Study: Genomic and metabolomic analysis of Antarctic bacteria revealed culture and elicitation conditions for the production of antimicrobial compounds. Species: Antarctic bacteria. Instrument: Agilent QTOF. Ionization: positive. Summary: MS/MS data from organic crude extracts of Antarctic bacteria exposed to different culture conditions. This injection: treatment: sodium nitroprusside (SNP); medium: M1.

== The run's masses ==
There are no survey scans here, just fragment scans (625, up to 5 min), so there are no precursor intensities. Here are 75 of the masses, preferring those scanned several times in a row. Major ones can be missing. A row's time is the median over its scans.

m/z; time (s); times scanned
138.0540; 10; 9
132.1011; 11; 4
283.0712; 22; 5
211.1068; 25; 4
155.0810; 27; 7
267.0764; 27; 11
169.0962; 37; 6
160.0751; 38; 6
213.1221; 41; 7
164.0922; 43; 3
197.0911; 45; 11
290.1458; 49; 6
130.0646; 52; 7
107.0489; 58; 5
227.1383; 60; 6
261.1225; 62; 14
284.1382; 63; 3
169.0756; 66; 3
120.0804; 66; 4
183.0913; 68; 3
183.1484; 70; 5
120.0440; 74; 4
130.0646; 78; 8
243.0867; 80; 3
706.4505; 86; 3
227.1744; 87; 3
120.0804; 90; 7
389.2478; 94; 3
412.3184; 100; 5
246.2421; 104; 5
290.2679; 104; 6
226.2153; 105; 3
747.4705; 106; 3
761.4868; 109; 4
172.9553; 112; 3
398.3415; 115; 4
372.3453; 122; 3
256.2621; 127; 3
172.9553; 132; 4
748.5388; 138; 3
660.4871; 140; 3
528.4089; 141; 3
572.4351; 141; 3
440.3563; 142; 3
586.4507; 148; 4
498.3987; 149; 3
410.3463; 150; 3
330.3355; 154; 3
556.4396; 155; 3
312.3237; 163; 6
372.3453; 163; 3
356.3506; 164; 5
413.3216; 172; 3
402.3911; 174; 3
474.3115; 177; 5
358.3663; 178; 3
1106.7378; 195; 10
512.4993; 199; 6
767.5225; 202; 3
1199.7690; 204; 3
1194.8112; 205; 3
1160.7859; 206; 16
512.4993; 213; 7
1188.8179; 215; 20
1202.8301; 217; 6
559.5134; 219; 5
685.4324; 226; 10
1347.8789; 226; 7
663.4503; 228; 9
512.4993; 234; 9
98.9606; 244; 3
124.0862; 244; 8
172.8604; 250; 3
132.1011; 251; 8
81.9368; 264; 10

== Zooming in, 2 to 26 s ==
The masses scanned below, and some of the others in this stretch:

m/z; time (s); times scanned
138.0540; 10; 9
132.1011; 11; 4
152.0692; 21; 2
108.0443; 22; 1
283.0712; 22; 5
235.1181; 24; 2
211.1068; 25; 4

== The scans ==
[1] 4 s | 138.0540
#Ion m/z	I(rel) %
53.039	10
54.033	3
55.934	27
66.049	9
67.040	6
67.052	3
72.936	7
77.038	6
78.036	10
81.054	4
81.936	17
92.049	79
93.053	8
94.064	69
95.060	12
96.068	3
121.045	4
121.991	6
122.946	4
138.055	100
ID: Composition C7H8NO2+; not identified further. Confidence 1.00.
Peaks: 53.039 = C4H5+ loss of C3H3NO2; 54.033 = C3H4N+ loss of C4H4O2; 77.038 = C6H5+ loss of CH3NO2; 92.049 = C6H6N+ loss of CH2O2; 94.064 = C6H8N+ loss of CO2; 138.055 = C7H8NO2+ precursor

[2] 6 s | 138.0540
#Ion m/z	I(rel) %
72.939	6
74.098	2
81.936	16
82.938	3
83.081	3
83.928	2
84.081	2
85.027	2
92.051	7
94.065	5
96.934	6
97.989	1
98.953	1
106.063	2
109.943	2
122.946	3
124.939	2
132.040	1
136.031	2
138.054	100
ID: Tentative composition C7H8NO2+.

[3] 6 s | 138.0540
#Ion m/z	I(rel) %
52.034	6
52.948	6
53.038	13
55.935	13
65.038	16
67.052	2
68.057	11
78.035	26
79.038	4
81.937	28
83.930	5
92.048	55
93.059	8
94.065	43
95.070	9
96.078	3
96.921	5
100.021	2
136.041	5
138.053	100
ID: Composition C7H8NO2+; not identified further. Confidence 1.00.
Peaks: 53.038 = C4H5+ loss of C3H3NO2; 65.038 = C5H5+ loss of C2H3NO2; 78.035 = C5H4N+ loss of C2H4O2; 92.048 = C6H6N+ loss of CH2O2; 94.065 = C6H8N+ loss of CO2; 138.053 = C7H8NO2+ precursor

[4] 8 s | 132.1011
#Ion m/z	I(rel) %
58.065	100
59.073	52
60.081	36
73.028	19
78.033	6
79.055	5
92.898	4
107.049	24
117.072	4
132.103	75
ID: Ion C6H14NO2+, likely [M+H]+ of C6H13NO2; structure open. Confidence 0.90.
Structure candidates for C6H13NO2 [M+H]+, most likely first: Beta-alanine betaine, C[N+](C)(C)CCC(=O)[O-], p=56%; not listed, p=44%
Peaks: 58.065 = C3H8N+ loss of C3H6O2; 60.081 = C3H10N+ loss of C3H4O2; 73.028 = C3H5O2+ loss of C3H9N; 79.055 = C6H7+ loss of 2 H2O + NH3; 132.103 = C6H14NO2+ precursor

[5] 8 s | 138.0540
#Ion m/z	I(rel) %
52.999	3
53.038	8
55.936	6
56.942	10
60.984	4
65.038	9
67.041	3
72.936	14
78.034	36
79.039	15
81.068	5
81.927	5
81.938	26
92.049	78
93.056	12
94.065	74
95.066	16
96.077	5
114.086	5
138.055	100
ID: Composition C7H8NO2+; not identified further. Confidence 1.00.
Peaks: 53.038 = C4H5+ loss of C3H3NO2; 65.038 = C5H5+ loss of C2H3NO2; 78.034 = C5H4N+ loss of C2H4O2; 92.049 = C6H6N+ loss of CH2O2; 94.065 = C6H8N+ loss of CO2; 138.055 = C7H8NO2+ precursor

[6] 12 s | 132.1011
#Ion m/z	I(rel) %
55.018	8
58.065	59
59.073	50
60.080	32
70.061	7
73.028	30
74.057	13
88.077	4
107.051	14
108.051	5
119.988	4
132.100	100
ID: Ion C6H14NO2+, likely [M+H]+ of C6H13NO2; structure open. Confidence 0.88.
Structure candidates for C6H13NO2 [M+H]+, most likely first: Beta-alanine betaine, C[N+](C)(C)CCC(=O)[O-], p=55%; not listed, p=45%
Peaks: 55.018 = C3H3O+; 58.065 = C3H8N+ loss of C3H6O2; 60.080 = C3H10N+ loss of C3H4O2; 73.028 = C3H5O2+ loss of C3H9N; 132.100 = C6H14NO2+ precursor

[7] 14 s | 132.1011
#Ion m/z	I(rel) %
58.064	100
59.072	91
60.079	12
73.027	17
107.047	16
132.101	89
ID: Composition C6H14NO2+; not identified further. Confidence 1.00.
Structure candidates for C6H13NO2 [M+H]+, most likely first: Beta-alanine betaine, C[N+](C)(C)CCC(=O)[O-], p=44%; not listed, p=56%
Peaks: 58.064 = C3H8N+ loss of C3H6O2; 60.079 = C3H10N+ loss of C3H4O2; 73.027 = C3H5O2+ loss of C3H9N; 132.101 = C6H14NO2+ precursor

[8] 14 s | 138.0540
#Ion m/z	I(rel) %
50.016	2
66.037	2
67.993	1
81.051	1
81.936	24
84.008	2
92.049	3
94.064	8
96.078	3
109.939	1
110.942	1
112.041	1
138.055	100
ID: Composition C7H8NO2+; not identified further. This scan alone may not settle the call.

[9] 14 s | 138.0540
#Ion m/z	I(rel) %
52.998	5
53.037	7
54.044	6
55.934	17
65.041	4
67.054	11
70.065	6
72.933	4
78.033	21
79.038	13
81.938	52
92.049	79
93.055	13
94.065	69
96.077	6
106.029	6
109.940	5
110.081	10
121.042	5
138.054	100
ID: Composition C7H8NO2+; not identified further. Confidence 1.00.
Peaks: 67.054 = C5H7+ loss of C2HNO2; 78.033 = C5H4N+ loss of C2H4O2; 92.049 = C6H6N+ loss of CH2O2; 94.065 = C6H8N+ loss of CO2; 106.029 = C6H4NO+ loss of CH4O; 138.054 = C7H8NO2+ precursor

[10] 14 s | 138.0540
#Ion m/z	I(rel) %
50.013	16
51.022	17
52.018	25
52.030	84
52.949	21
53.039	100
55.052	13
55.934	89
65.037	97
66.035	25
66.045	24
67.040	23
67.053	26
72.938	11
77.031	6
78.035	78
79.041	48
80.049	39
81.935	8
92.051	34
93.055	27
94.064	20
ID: Composition C7H8NO2+; not identified further. Confidence 1.00.
Peaks: 51.022 = C4H3+ loss of C3H5NO2; 52.018 = C3H2N+ loss of C4H6O2; 53.039 = C4H5+ loss of C3H3NO2; 65.037 = C5H5+ loss of C2H3NO2; 66.035 = C4H4N+ loss of C3H4O2; 67.053 = C5H7+ loss of C2HNO2; 78.035 = C5H4N+ loss of C2H4O2; 80.049 = C5H6N+ loss of C2H2O2; 92.051 = C6H6N+ loss of CH2O2; 94.064 = C6H8N+ loss of CO2

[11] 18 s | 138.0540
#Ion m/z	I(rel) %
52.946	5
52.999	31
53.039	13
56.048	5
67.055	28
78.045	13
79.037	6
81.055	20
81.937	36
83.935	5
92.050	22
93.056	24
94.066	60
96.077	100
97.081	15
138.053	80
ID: Composition C7H8NO2+; not identified further. This scan alone may not settle the call.

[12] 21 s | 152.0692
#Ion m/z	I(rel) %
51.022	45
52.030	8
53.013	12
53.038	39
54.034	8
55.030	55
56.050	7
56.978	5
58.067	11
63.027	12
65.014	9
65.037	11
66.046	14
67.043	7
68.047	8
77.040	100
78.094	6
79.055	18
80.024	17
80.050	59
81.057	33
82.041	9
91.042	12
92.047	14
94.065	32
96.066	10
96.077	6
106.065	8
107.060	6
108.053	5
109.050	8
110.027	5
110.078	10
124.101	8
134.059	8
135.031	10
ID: Composition C8H10NO2+; not identified further. Confidence 0.92.
Peaks: 51.022 = C4H3+; 53.038 = C4H5+ loss of C4H5NO2; 54.034 = C3H4N+ loss of C5H6O2; 56.050 = C3H6N+ loss of C5H4O2; 65.037 = C5H5+ loss of C3H5NO2; 77.040 = C6H5+ loss of C2H5NO2; 79.055 = C6H7+ loss of C2H3NO2; 80.050 = C5H6N+ loss of C3H4O2; 94.065 = C6H8N+ loss of C2H2O2; 106.065 = C7H8N+ loss of CH2O2; 134.059 = C8H8NO+ loss of H2O

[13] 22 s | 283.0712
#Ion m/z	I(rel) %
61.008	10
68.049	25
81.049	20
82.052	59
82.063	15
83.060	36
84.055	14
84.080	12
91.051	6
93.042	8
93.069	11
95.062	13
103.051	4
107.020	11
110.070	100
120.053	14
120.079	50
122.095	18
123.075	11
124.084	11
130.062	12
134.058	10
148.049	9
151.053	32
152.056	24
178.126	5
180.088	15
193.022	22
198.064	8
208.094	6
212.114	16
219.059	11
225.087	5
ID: Low-mass fragments fit 84.080 C5H10N+, 83.060 C4H7N2+. Formula: undetermined. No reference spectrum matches.

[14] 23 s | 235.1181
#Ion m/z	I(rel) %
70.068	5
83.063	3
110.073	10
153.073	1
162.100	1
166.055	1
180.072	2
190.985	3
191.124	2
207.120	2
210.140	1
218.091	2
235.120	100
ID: Likely Cyclo(his-pro), O=C1C(Cc2cnc[nH]2)N=C(O)C2CCCN12 (C11H14N4O2, [M+H]+).

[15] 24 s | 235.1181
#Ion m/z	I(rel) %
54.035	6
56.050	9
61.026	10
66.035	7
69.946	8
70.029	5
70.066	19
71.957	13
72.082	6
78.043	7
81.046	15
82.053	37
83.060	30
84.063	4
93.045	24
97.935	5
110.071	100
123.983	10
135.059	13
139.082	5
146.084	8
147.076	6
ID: C11H14N4O2, [M+H]+: Cyclo(his-pro) or an isomer (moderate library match). O=C1NC(Cc2cnc[nH]2)C(=O)N2CCCC12.
Peaks: 54.035 = C3H4N+; 56.050 = C3H6N+; 70.066 = C4H8N+; 83.060 = C4H7N2+; 93.045 = C5H5N2+; 110.071 = C5H8N3+

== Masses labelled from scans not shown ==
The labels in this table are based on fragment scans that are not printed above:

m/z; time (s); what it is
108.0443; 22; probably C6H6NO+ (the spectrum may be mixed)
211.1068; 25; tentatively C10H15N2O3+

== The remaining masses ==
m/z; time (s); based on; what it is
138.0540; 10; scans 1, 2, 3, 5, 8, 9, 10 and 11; C7H8NO2+
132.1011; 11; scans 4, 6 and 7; probably C6H13NO2 [M+H]+
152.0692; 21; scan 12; C8H10NO2+
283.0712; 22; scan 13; unknown
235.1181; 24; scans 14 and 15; likely Cyclo(his-pro), C11H14N4O2 [M+H]+